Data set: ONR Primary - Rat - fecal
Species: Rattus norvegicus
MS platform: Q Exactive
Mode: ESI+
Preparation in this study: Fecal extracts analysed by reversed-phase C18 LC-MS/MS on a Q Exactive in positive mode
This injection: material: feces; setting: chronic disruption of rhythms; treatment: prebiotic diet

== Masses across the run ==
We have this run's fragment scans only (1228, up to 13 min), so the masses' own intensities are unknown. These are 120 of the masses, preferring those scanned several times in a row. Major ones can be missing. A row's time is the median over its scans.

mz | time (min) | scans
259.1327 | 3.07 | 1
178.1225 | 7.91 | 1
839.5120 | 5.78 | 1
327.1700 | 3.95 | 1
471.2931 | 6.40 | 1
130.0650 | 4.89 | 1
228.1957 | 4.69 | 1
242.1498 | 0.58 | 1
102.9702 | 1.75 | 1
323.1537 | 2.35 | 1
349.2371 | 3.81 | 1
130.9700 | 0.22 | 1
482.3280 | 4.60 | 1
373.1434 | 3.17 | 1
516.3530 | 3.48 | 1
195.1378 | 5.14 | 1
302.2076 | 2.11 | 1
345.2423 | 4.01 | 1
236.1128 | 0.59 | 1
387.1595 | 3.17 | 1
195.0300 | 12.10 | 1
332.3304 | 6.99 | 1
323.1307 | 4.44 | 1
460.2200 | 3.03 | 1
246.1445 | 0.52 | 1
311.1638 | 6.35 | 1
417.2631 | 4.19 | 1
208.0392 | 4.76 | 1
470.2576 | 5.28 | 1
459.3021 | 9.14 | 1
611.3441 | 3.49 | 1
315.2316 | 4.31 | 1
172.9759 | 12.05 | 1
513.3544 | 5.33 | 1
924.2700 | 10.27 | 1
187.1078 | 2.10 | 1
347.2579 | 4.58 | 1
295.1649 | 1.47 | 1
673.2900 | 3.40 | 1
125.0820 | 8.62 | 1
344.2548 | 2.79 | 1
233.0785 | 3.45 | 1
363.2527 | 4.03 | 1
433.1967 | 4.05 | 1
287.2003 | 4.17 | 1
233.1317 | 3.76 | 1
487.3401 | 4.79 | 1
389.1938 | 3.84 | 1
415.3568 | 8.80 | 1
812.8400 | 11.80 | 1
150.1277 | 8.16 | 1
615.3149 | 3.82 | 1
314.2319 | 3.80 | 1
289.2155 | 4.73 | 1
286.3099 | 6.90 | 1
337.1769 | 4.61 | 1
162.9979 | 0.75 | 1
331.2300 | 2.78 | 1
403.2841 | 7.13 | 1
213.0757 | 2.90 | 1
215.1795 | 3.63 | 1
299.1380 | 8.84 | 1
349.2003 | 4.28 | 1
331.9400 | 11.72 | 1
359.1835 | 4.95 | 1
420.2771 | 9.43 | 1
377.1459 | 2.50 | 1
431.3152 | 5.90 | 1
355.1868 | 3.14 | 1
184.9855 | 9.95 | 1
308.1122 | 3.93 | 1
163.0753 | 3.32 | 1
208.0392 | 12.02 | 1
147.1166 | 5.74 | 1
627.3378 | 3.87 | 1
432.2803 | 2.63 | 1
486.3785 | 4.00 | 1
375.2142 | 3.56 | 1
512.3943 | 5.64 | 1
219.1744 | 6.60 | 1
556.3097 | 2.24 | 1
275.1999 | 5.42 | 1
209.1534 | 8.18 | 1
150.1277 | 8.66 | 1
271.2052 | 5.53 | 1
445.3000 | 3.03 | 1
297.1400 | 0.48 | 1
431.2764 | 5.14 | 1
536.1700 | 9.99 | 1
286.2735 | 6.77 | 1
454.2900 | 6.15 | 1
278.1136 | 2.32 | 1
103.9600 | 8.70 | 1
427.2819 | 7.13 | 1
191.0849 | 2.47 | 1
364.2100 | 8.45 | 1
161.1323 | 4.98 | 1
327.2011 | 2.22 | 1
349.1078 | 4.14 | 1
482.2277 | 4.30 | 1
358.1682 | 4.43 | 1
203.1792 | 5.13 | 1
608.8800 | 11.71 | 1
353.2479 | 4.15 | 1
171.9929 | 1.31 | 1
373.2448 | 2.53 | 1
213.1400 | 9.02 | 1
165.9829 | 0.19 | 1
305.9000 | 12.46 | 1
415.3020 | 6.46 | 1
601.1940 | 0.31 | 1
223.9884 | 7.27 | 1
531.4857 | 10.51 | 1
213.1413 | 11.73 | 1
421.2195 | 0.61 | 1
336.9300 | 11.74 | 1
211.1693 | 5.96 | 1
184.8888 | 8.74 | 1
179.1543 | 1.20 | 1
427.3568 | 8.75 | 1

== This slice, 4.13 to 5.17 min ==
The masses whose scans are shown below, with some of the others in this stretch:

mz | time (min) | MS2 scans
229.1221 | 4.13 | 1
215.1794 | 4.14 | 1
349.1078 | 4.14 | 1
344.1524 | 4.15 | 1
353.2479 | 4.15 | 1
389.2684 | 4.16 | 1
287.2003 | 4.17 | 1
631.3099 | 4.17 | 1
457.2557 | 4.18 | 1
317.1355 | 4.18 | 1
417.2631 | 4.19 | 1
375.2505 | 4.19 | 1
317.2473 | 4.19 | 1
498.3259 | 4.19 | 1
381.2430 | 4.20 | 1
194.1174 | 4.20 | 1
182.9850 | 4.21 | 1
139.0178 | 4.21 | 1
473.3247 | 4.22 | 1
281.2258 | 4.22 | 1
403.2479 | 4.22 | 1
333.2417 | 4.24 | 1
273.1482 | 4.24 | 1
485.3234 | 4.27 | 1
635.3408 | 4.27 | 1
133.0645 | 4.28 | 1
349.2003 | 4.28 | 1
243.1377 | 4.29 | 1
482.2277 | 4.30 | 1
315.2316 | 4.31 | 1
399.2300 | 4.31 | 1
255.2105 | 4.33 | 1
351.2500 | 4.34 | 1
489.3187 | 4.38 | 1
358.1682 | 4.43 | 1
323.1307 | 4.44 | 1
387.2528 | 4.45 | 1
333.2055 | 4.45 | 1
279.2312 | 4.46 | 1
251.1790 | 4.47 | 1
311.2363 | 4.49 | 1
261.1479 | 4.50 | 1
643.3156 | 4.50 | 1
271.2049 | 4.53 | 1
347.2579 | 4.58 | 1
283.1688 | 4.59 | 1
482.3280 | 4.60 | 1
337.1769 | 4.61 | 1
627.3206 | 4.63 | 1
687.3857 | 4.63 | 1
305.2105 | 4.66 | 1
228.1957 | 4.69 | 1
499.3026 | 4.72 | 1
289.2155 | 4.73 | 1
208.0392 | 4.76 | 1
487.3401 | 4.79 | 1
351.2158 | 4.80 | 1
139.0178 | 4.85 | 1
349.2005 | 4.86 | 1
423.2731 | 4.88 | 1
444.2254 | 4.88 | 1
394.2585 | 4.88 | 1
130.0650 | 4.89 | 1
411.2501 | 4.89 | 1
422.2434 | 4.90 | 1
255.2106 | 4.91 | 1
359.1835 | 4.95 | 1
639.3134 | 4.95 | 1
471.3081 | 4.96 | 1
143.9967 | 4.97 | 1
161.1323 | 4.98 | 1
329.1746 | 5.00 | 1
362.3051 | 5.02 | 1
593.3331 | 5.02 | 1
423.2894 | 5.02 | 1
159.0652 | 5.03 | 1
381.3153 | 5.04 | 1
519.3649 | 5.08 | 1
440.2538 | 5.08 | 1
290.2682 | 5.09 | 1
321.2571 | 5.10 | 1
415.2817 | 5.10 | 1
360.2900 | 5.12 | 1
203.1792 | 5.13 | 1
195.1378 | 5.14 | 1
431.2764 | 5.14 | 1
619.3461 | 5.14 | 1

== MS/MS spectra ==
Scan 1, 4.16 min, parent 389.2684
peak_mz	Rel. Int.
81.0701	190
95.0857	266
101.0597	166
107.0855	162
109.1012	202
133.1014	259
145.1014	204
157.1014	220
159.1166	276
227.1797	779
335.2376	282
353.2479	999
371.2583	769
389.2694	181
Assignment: Ion C24H37O4+, likely [M+H-2H2O]+ of C24H40O6; structure open. Estimated probability 0.80. Class: Steroids and steroid derivatives.
Candidates, with the chance of each: 3beta,7alpha,12alpha-Trihydroxychol-5-en-24-oic Acid, CC(CCC(=O)O)C1CCC2C3C(O)C=C4CC(O)CCC4(C)C3CC(O)C12C as [M+H-H2O]+: 0.11; CC(CCC(=O)O)C1CCC2C3C(O)C(O)C4CC(O)CCC4(C)C3CC(O)C12C as [M+H-2H2O]+: 0.05; CC(CCC(=O)O)C1CCC2C3C(=O)C(O)C4CC(O)CCC4(C)C3CCC12C as [M+H-H2O]+: 0.04; something else: 0.80
Peak formulas, by exact mass: 389.2694 = C24H37O4+ (precursor); 371.2583 = C24H35O3+ (H2O lost); 353.2479 = C24H33O2+ (2 H2O lost); 335.2376 = C24H31O+ (3 H2O lost); 227.1797 = C17H23+ (C7H14O4 lost); 159.1166 = C12H15+; 157.1014 = C12H13+; 145.1014 = C11H13+; 133.1014 = C10H13+; 109.1012 = C8H13+; 107.0855 = C8H11+; 101.0597 = C5H9O2+; 95.0857 = C7H11+; 81.0701 = C6H9+

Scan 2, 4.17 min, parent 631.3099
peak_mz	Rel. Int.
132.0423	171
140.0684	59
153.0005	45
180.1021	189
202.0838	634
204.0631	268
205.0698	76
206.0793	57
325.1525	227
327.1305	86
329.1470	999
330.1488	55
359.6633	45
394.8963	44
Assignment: Best ion formula, uncertain: C33H44N4NaO7+. Estimated probability 0.51.
Candidates for C33H44N4O7 [M+Na]+, with the chance of each: CCC1=C(C)C(Cc2[nH]c(Cc3[nH]c(CC4NC(=O)C(C)=C4CCO)c(C)c3CCC(=O)O)c(CCC(=O)O)c2C)NC1=O: 0.25; something else: 0.75
Peak formulas, by exact mass: 325.1525 = C17H22N2NaO3+; 206.0793 = C9H13NNaO3+; 204.0631 = C9H11NNaO3+; 202.0838 = C10H13NNaO2+; 180.1021 = C10H14NO2+; 140.0684 = C5H11NNaO2+; 132.0423 = C6H7NNaO+

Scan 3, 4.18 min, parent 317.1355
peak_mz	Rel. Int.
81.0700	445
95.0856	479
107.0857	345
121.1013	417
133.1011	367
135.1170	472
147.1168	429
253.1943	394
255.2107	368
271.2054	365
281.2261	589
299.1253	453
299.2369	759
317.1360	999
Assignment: Ion C16H22NaO5+, likely [M+Na]+ of C16H22O5; structure open. Estimated probability 0.78.
Peak formulas, by exact mass: 317.1360 = C16H22NaO5+ (precursor); 299.1253 = C16H20NaO4+ (H2O lost); 147.1168 = C11H15+ (C5H7NaO5 lost); 135.1170 = C10H15+ (C6H7NaO5 lost); 133.1011 = C10H13+ (C6H9NaO5 lost); 121.1013 = C9H13+ (C7H9NaO5 lost); 107.0857 = C8H11+; 95.0856 = C7H11+; 81.0700 = C6H9+

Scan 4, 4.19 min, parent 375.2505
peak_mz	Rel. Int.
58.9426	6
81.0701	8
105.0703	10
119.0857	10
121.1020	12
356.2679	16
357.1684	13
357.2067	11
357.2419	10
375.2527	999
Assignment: Best ion formula, uncertain: C21H36NaO4+. A better scan would help confirm this. Estimated probability 0.77.
Candidates for C21H36O4 [M+Na]+, with the chance of each: 9,11-methane-epoxy Prostaglandin F1alpha, CCCCCC(O)C=CC1C2CC(CO2)C1CCCCCCC(=O)O: 0.14; something else: 0.86
Peak formulas, by exact mass: 375.2527 = C21H36NaO4+ (precursor); 357.2419 = C21H34NaO3+ (H2O lost); 121.1020 = C9H13+; 119.0857 = C9H11+; 105.0703 = C8H9+; 81.0701 = C6H9+

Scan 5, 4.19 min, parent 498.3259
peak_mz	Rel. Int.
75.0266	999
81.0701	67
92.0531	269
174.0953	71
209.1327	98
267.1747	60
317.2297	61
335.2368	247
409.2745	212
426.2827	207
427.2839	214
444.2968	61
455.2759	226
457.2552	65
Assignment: Ion C27H48NO5S+, likely [M+H]+ of C27H47NO5S; structure open. Estimated probability 0.88. Class: Steroids and steroid derivatives. A better scan would help confirm this.
Candidates for C27H47NO5S [M+H]+, with the chance of each: CSCCNC(=O)CCC(C)C1CCC2C3C(O)C(O)C4CC(O)CCC4(C)C3CC(O)C12C (in silico): 0.11; something else: 0.89
Peak formulas, by exact mass: 426.2827 = C27H40NOS+; 335.2368 = C24H31O+; 317.2297 = C21H33S+ (C6H15NO5 lost); 267.1747 = C19H23O+; 209.1327 = C16H17+; 174.0953 = C8H16NOS+; 92.0531 = C3H10NS+; 81.0701 = C6H9+; 75.0266 = C3H7S+

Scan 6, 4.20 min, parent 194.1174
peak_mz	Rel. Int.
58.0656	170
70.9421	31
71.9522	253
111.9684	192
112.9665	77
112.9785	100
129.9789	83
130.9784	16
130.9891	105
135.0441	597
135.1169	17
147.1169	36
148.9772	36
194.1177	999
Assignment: Ion C11H16NO2+, likely [M]+ of C11H16NO2; structure open.

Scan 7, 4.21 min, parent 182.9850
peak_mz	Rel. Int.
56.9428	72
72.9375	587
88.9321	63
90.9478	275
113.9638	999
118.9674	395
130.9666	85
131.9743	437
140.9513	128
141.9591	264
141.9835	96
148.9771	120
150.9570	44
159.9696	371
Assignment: Reads as inorganic or metal-containing ion. Estimated probability 0.80.

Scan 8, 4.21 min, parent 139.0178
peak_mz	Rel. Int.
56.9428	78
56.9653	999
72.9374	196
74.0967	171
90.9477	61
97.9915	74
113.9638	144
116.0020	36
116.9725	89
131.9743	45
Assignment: Reads as inorganic or metal-containing ion. Estimated probability 0.80.

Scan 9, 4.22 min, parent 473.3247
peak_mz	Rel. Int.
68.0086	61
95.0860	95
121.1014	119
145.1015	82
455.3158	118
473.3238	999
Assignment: The ion is C29H45O5+. A better scan would help confirm this. Estimated probability 0.91.
Peak formulas, by exact mass: 473.3238 = C29H45O5+ (precursor); 455.3158 = C29H43O4+ (H2O lost); 145.1015 = C11H13+; 121.1014 = C9H13+; 95.0860 = C7H11+

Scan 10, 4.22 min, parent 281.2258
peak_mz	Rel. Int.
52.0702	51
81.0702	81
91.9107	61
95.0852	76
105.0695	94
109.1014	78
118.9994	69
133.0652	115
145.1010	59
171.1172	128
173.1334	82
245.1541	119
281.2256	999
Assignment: Best ion formula, uncertain: C21H29+. Estimated probability 0.70.
Candidates, with the chance of each: pregnenolone, CC(=O)C1CCC2C3CC=C4CC(O)CCC4(C)C3CCC12C as [M+H-2H2O]+: 0.12; CCC1=CCC2C3CCC4=CCC=CC4(C)C3=CCC12C as [M+H]+: 0.05; C=CC=CC1=C(C)C2(CCCCC2)C2C=C(C)C=CC2C1 as [M+H]+: 0.05; C=C=C(C)C=C(C)CC1(c2ccccc2)CCC(C)CC1 as [M+H]+: 0.04; something else: 0.74
Peak formulas, by exact mass: 281.2256 = C21H29+ (precursor); 173.1334 = C13H17+ (C8H12 lost); 171.1172 = C13H15+ (C8H14 lost); 145.1010 = C11H13+ (C10H16 lost); 109.1014 = C8H13+ (C13H16 lost); 105.0695 = C8H9+ (C13H20 lost); 95.0852 = C7H11+ (C14H18 lost); 81.0702 = C6H9+

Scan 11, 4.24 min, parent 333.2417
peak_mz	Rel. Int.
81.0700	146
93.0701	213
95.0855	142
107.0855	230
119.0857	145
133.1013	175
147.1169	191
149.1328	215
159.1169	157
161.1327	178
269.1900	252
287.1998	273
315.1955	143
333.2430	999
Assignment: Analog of Dihydrotestosterone (CC12CCC3C(CCC4CC(=O)CCC43C)C1CCC2O); mass difference +42.0106, +C2H2O. (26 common, 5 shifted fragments) That gives C21H32O3 ([M+H]+). The link is tentative.
Peak formulas, by exact mass: 333.2430 = C21H33O3+ (precursor); 269.1900 = C19H25O+; 161.1327 = C12H17+ (C9H16O3 lost); 159.1169 = C12H15+ (C9H18O3 lost); 149.1328 = C11H17+ (C10H16O3 lost); 147.1169 = C11H15+ (C10H18O3 lost); 133.1013 = C10H13+; 119.0857 = C9H11+; 107.0855 = C8H11+; 95.0855 = C7H11+; 93.0701 = C7H9+; 81.0700 = C6H9+

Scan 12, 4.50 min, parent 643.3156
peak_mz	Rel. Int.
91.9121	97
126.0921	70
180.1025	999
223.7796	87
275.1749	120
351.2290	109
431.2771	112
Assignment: Ion C33H47N4O7S+, likely [M+H]+ of C33H46N4O7S; structure open. A better scan would help confirm this. Estimated probability 0.82.
Peak formulas, by exact mass: 351.2290 = C19H31N2O4+; 275.1749 = C16H23N2O2+; 180.1025 = C10H14NO2+; 126.0921 = C7H12NO+

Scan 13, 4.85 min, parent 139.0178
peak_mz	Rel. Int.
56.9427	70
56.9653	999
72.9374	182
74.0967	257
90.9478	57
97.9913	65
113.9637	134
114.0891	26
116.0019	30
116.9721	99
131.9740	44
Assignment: Reads as inorganic or metal-containing ion. Estimated probability 0.80.

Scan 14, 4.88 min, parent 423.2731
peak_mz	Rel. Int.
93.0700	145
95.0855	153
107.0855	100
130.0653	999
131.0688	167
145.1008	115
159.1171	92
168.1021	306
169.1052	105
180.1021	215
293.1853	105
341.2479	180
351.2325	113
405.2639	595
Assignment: Best ion formula, uncertain: C24H39O6+. A better scan would help confirm this. Much of the strong signal is not assigned to this ion.

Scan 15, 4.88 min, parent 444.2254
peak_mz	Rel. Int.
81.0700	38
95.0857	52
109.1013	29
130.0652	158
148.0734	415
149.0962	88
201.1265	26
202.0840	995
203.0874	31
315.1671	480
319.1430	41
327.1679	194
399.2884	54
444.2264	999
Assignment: Best ion formula, uncertain: C25H31N3NaO3+. Estimated probability 0.89.
Peak formulas, by exact mass: 444.2264 = C25H31N3NaO3+ (precursor); 327.1679 = C17H24N2NaO3+ (C8H7N lost); 315.1671 = C16H24N2NaO3+ (C9H7N lost); 202.0840 = C10H13NNaO2+; 149.0962 = C10H13O+; 148.0734 = C7H11NNaO+; 130.0652 = C9H8N+; 95.0857 = C7H11+

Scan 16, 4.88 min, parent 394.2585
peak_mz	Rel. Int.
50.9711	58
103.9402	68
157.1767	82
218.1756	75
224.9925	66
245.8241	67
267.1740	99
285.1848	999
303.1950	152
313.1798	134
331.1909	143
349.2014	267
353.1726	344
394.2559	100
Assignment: Ion C22H36NO5+, likely [M+NH4]+ of C22H32O5; structure open. Estimated probability 0.96.
Candidates for C22H32O5 [M+NH4]+, with the chance of each: CCOC1C=C(CCC2(C)C(C)CCC3(C)C(C(=O)O)=CCCC32)C(=O)O1: 0.07; CCOC1OC(=O)C2=C1C1(C)CCC3C(C)(C(=O)O)CCCC3(C)C1CC2 (in silico): 0.04; CCOC12CC3C(CCC4C(C)(C(=O)O)CCCC34C)C(C)C1=CC(=O)O2 (in silico): 0.03; something else: 0.86
Peak formulas, by exact mass: 394.2559 = C22H36NO5+ (precursor); 349.2014 = C20H29O5+ (C2H7N lost); 331.1909 = C20H27O4+; 313.1798 = C20H25O3+; 303.1950 = C19H27O3+ (C3H9NO2 lost); 285.1848 = C19H25O2+; 267.1740 = C19H23O+; 218.1756 = C11H24NO3+ (C11H12O2 lost)

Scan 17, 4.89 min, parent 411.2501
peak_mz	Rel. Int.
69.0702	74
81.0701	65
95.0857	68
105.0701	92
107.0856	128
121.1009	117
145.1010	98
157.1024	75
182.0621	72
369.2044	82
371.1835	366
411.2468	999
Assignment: Neutral losses: C3H6 to 369.2044. Small ions: 145.1010 C11H13+, 121.1009 C9H13+, 107.0856 C8H11+, 105.0701 C8H9+, 95.0857 C7H11+, 81.0701 C6H9+, 69.0702 C5H9+.

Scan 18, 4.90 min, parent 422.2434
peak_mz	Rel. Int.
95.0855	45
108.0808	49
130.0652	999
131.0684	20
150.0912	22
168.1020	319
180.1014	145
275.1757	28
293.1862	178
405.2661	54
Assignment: Ion C25H32N3O3+, likely [M+H]+ of C25H31N3O3; structure open. Estimated probability 0.89.
Peak formulas, by exact mass: 293.1862 = C16H25N2O3+ (C9H7N lost); 180.1014 = C10H14NO2+; 168.1020 = C9H14NO2+; 130.0652 = C9H8N+; 108.0808 = C7H10N+; 95.0855 = C7H11+

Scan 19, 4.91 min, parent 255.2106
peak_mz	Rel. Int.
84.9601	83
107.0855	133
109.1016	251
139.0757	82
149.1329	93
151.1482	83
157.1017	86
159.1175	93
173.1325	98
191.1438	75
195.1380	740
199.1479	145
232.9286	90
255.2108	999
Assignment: Best ion formula, uncertain: C19H27+. A better scan would help confirm this.

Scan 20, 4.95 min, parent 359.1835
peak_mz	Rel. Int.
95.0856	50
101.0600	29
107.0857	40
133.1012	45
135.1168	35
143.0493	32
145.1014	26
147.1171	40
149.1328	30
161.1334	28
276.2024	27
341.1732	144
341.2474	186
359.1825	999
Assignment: Neutral losses: H2O to 341.1732. Small ions: 149.1328 C11H17+, 147.1171 C11H15+, 145.1014 C11H13+, 135.1168 C10H15+, 133.1012 C10H13+, 107.0857 C8H11+, 101.0600 C5H9O2+, 95.0856 C7H11+.

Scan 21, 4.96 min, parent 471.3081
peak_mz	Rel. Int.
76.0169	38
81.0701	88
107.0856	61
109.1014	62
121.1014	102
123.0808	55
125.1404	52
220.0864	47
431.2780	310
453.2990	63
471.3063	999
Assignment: Ion C27H44NaO5+, likely [M+Na]+ of C27H44O5; structure open. A better scan would help confirm this. Estimated probability 0.80.
Peak formulas, by exact mass: 471.3063 = C27H44NaO5+ (precursor); 453.2990 = C27H42NaO4+ (H2O lost); 123.0808 = C8H11O+; 121.1014 = C9H13+; 109.1014 = C8H13+; 107.0856 = C8H11+; 81.0701 = C6H9+

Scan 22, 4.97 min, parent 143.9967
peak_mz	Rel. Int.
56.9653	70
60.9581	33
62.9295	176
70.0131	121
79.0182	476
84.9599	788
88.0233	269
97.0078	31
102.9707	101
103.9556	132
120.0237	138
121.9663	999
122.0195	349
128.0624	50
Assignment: Reads as inorganic or metal-containing ion. A better scan would help confirm this. Estimated probability 0.78.

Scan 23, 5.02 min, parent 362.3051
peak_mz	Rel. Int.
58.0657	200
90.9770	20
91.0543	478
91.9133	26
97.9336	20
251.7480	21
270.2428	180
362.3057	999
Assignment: Likely C[N+](C)(CCCCCCCCCCCCCC(=O)O)Cc1ccccc1 or a close isomer (C23H40NO2, [M]+). Estimated probability 0.76. Class: Benzene and substituted derivatives.
Peak formulas, by exact mass: 362.3057 = C23H40NO2+ (precursor); 270.2428 = C16H32NO2+ (C7H8 lost); 91.0543 = C7H7+; 58.0657 = C3H8N+

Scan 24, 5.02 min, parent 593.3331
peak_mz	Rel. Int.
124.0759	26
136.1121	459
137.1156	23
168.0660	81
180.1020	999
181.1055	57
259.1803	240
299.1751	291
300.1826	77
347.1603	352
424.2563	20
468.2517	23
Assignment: [M+H]+ of C33H44N4O6; best candidate, uncertain: Urobilinogen, CCC1=C(C)C(Cc2[nH]c(Cc3[nH]c(CC4NC(=O)C(C)=C4CC)c(C)c3CCC(=O)O)c(CCC(=O)O)c2C)NC1=O. Estimated probability 0.61. Class: Tetrapyrroles and derivatives.
Candidates for C33H44N4O6 [M+H]+, with the chance of each: Urobilinogen, CCC1=C(C)C(Cc2[nH]c(Cc3[nH]c(CC4NC(=O)C(C)=C4CC)c(C)c3CCC(=O)O)c(CCC(=O)O)c2C)NC1=O: 0.61; CCC1=C(C)C(Cc2[nH]c(Cc3[nH]c(CC4NC(=O)C(CC)=C4C)c(C)c3CCC(=O)O)c(CCC(=O)O)c2C)NC1=O: 0.08; something else: 0.31
Peak formulas, by exact mass: 347.1603 = C18H23N2O5+; 299.1751 = C18H23N2O2+; 259.1803 = C16H23N2O+; 180.1020 = C10H14NO2+; 168.0660 = C8H10NO3+; 136.1121 = C9H14N+

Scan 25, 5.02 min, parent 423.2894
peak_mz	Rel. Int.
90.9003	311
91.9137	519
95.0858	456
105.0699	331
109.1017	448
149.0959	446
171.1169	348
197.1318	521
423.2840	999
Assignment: Best ion formula, uncertain: C28H39O3+. Estimated probability 0.74.
Candidates for C28H38O3 [M+H]+, with the chance of each: C=CCCC(C#CCOCc1ccccc1)CC1(C)C(CC=CC)CCC12OCCO2: 0.09; CCOCCCC1=C(C=Cc2ccc(C(=O)O)cc2)C=CC(C)(C)CCC(C)(C)C=C1: 0.04; something else: 0.87
Peak formulas, by exact mass: 197.1318 = C15H17+; 171.1169 = C13H15+; 149.0959 = C10H13O+; 109.1017 = C8H13+; 105.0699 = C8H9+; 95.0858 = C7H11+

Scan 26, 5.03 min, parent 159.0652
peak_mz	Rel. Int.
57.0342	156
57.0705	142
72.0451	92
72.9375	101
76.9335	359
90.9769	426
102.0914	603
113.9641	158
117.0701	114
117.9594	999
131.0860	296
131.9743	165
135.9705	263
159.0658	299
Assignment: Best ion formula, uncertain: C7H11O4+. This spectrum alone may not be enough to confirm it.

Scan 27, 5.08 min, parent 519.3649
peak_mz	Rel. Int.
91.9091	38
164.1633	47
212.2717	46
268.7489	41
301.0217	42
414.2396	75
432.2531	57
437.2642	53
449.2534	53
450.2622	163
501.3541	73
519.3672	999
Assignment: Best ion formula, uncertain: C29H52NaO6+. A better scan would help confirm this.

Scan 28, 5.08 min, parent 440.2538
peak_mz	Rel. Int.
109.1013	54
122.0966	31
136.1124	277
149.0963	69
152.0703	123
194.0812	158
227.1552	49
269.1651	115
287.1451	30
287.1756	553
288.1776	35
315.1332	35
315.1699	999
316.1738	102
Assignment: Formula candidates: C25H34N3O4+, score 0.61. If right, neutral C25H33N3O4, [M+H]+. If C25H34N3O4+: assigned ions: 315.1699 C18H23N2O3+, 287.1756 C17H23N2O2+, 269.1651 C17H21N2O+, 227.1552 C15H19N2+, 194.0812 C10H12NO3+, 152.0703 C8H10NO2+, 149.0963 C10H13O+, 136.1124 C9H14N+, 109.1013 C8H13+.

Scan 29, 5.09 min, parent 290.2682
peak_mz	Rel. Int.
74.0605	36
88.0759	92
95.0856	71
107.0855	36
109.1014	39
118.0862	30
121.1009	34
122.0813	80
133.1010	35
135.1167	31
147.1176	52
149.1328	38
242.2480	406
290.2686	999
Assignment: Best ion formula, uncertain: C16H36NO3+. A better scan would help confirm this. Estimated probability 0.87.
Peak formulas, by exact mass: 290.2686 = C16H36NO3+ (precursor); 242.2480 = C15H32NO+ (CH4O2 lost); 149.1328 = C11H17+; 147.1176 = C11H15+; 135.1167 = C10H15+; 133.1010 = C10H13+; 122.0813 = C4H12NO3+ (C12H24 lost); 121.1009 = C9H13+; 118.0862 = C5H12NO2+ (C11H24O lost); 109.1014 = C8H13+; 107.0855 = C8H11+; 95.0856 = C7H11+; 88.0759 = C4H10NO+; 74.0605 = C3H8NO+

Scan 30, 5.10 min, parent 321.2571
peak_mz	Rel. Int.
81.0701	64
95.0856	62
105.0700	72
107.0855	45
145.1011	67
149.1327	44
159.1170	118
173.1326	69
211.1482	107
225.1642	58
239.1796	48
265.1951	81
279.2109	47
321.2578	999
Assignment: Best ion formula, uncertain: C24H33+. A better scan would help confirm this. Estimated probability 0.85.
Candidates for C24H36O2 [M+H-2H2O]+, with the chance of each: CC12CCC(O)CC1=CC(O)C1C2CCC2(C)C(C3=CCCC3)CCC12: 0.26; CC#CC(C)(O)C1CCC2C3CC=C4CC(O)CCC4(C)C3CCC21C: 0.05; CC12CCC(C3=CCCC3)CC1=CC(O)C1C2CCC2(C)C(O)CCC12: 0.05; C=CCC1(O)CC2C3CC=C4CC(O)CCC4(C)C3CCC2(C)C1=CC: 0.03; something else: 0.61
Peak formulas, by exact mass: 321.2578 = C24H33+ (precursor); 279.2109 = C21H27+ (C3H6 lost); 265.1951 = C20H25+ (C4H8 lost); 239.1796 = C18H23+ (C6H10 lost); 225.1642 = C17H21+ (C7H12 lost); 211.1482 = C16H19+ (C8H14 lost); 173.1326 = C13H17+ (C11H16 lost); 159.1170 = C12H15+ (C12H18 lost); 149.1327 = C11H17+ (C13H16 lost); 145.1011 = C11H13+ (C13H20 lost); 107.0855 = C8H11+; 105.0700 = C8H9+; 95.0856 = C7H11+; 81.0701 = C6H9+

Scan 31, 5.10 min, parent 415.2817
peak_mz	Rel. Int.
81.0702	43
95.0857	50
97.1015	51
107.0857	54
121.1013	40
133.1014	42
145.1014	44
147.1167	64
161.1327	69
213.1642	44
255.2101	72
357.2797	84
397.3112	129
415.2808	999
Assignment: The ion is C24H40NaO4+. Estimated probability 1.00. Class: Steroids and steroid derivatives.
Peak formulas, by exact mass: 415.2808 = C24H40NaO4+ (precursor); 357.2797 = C24H37O2+; 255.2101 = C19H27+; 213.1642 = C16H21+; 161.1327 = C12H17+; 147.1167 = C11H15+; 145.1014 = C11H13+; 133.1014 = C10H13+; 121.1013 = C9H13+; 107.0857 = C8H11+; 97.1015 = C7H13+; 95.0857 = C7H11+; 81.0702 = C6H9+

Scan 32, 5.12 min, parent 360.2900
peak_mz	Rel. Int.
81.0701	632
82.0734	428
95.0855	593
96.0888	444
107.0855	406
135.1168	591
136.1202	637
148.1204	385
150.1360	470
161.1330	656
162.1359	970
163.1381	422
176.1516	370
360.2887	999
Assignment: Small ions: 161.1330 C12H17+, 135.1168 C10H15+, 107.0855 C8H11+, 95.0855 C7H11+, 81.0701 C6H9+.

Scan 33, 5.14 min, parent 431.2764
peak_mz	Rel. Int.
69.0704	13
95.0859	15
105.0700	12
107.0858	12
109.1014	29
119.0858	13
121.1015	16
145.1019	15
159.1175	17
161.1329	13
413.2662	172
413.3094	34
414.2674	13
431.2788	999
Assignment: Ion C24H40NaO5+, likely [M+Na]+ of C24H40O5; structure open. Estimated probability 0.88.
Candidates for C24H40O5 [M+Na]+, with the chance of each: 3a,7a,14a-(OH)3-5b-cholanic acid, CC(CCC(=O)O)C1CCC2(O)C3C(O)CC4CC(O)CCC4(C)C3CCC12C: 0.09; cholic acid, CC(CCC(=O)O)C1CCC2C3C(O)CC4CC(O)CCC4(C)C3CC(O)C12C: 0.06; CC(CCC(=O)O)C1CCC2C3C(CCC12C)C1(C)CCC(O)CC1CC3(O)O: 0.06; avicholic acid, CC(CCC(=O)O)C1C(O)CC2C3C(O)CC4CC(O)CCC4(C)C3CCC21C: 0.04; something else: 0.75
Peak formulas, by exact mass: 431.2788 = C24H40NaO5+ (precursor); 413.2662 = C24H38NaO4+ (H2O lost); 161.1329 = C12H17+; 159.1175 = C12H15+; 145.1019 = C11H13+; 121.1015 = C9H13+; 119.0858 = C9H11+; 109.1014 = C8H13+; 107.0858 = C8H11+; 105.0700 = C8H9+; 95.0859 = C7H11+; 69.0704 = C5H9+

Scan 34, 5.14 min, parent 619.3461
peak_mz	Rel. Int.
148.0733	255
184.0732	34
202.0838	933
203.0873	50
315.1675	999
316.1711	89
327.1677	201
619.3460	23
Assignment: Likely Stercobilinogen, CCC1C(=O)NC(Cc2[nH]c(Cc3[nH]c(CC4NC(=O)C(C)C4CC)c(C)c3CCC(=O)O)c(CCC(=O)O)c2C)C1C (C33H48N4O6, [M+Na]+). Estimated probability 0.77.
Candidates for C33H48N4O6 [M+Na]+, with the chance of each: Stercobilinogen, CCC1C(=O)NC(Cc2[nH]c(Cc3[nH]c(CC4NC(=O)C(C)C4CC)c(C)c3CCC(=O)O)c(CCC(=O)O)c2C)C1C: 0.77; something else: 0.23
Peak formulas, by exact mass: 619.3460 = C33H48N4NaO6+ (precursor); 202.0838 = C10H13NNaO2+; 148.0733 = C7H11NNaO+

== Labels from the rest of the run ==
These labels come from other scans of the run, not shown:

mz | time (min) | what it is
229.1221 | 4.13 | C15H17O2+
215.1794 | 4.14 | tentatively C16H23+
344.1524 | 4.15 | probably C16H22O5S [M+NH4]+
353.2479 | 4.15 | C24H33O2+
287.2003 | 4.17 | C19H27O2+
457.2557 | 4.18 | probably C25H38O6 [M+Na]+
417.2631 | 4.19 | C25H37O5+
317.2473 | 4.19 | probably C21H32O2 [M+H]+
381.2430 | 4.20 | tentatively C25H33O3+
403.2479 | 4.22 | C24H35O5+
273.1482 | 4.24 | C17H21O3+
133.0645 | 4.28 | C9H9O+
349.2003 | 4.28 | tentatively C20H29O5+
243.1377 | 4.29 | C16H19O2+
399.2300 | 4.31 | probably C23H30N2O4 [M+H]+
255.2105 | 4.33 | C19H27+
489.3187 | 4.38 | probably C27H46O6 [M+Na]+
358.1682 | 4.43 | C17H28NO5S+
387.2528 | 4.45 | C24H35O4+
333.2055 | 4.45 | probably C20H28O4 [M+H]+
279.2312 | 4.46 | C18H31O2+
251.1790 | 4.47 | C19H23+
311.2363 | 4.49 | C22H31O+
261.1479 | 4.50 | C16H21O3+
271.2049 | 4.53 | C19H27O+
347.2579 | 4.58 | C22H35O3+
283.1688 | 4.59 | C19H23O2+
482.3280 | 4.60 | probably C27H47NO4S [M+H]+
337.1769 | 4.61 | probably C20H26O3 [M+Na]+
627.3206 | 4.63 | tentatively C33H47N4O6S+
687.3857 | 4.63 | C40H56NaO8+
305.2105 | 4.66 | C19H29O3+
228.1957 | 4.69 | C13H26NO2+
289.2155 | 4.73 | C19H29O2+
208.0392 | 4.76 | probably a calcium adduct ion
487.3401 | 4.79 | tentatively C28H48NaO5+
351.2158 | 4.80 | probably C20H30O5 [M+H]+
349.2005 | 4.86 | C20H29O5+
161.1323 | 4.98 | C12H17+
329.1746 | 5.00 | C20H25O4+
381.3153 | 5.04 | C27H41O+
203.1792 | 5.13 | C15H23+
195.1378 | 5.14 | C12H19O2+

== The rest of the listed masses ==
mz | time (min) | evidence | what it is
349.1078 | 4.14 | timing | probably [M+Na]+ of the molecule that gives 344.1524 (C16H22O5S)
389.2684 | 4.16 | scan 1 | probably C24H40O6 [M+H-2H2O]+
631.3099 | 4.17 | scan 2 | tentatively C33H44N4NaO7+
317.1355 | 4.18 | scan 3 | probably C16H22O5 [M+Na]+
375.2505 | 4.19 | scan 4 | tentatively C21H36NaO4+
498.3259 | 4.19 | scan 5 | probably C27H47NO5S [M+H]+
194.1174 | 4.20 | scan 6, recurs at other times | probably C11H16NO2 [M]+ (perhaps background, or a peak's tail)
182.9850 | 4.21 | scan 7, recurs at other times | probably an inorganic or metal-containing ion (perhaps background, or a peak's tail)
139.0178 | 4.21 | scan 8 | probably an inorganic or metal-containing ion
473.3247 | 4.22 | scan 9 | probably C29H45O5+
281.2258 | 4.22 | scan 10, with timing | probably [M+H-2H2O]+ of the molecule that gives 317.2473 (C21H32O2)
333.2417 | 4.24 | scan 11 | probably C21H32O3 [M+H]+
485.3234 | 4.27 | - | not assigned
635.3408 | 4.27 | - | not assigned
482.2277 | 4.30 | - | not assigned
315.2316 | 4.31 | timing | probably [M+H-H2O]+ of the molecule that gives 333.2417 (C21H32O3)
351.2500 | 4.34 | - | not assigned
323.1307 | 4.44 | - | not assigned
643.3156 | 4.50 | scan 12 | probably C33H46N4O7S [M+H]+
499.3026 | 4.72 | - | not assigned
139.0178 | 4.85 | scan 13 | probably an inorganic or metal-containing ion
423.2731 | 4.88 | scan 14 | tentatively C24H39O6+ (the spectrum may be mixed)
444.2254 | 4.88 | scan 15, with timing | probably [M+Na]+ of the molecule that gives 422.2434 (C25H31N3O3)
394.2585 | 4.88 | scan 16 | probably C22H32O5 [M+NH4]+
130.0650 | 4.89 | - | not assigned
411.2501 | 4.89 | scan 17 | not assigned
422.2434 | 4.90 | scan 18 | probably C25H31N3O3 [M+H]+
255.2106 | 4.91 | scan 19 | tentatively C19H27+
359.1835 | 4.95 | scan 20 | not assigned
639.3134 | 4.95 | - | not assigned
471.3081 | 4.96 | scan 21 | probably C27H44O5 [M+Na]+
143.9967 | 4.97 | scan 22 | probably an inorganic or metal-containing ion
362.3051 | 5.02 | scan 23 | likely C[N+](C)(CCCCCCCCCCCCCC(=O)O)Cc1ccccc1 or an isomer, C23H40NO2 [M]+
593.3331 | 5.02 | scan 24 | tentatively Urobilinogen, C33H44N4O6 [M+H]+
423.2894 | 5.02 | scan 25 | tentatively C28H39O3+
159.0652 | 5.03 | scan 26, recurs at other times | tentatively C7H11O4+ (perhaps background, or a peak's tail)
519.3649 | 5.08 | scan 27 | tentatively C29H52NaO6+
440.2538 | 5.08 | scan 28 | not assigned
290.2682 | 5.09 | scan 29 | tentatively C16H36NO3+
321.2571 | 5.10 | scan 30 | tentatively C24H33+
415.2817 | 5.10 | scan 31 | C24H40NaO4+
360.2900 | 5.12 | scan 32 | not assigned
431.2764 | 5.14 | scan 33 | probably C24H40O5 [M+Na]+
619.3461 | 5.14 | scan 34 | likely Stercobilinogen, C33H48N4O6 [M+Na]+

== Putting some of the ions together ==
- At 4.15 min, 2 masses probably come from one molecule, C16H22O5S: 344.1524 [M+NH4]+ and 349.1078 [M+Na]+.
- At 4.19 min, 2 masses probably come from one molecule, C21H32O2: 317.2473 [M+H]+ and 281.2258 [M+H-2H2O]+.
- At 4.24 min, 2 masses probably come from one molecule, C21H32O3: 333.2417 [M+H]+ and 315.2316 [M+H-H2O]+.
- At 4.90 min, 2 masses probably come from one molecule, C25H31N3O3: 422.2434 [M+H]+ and 444.2254 [M+Na]+.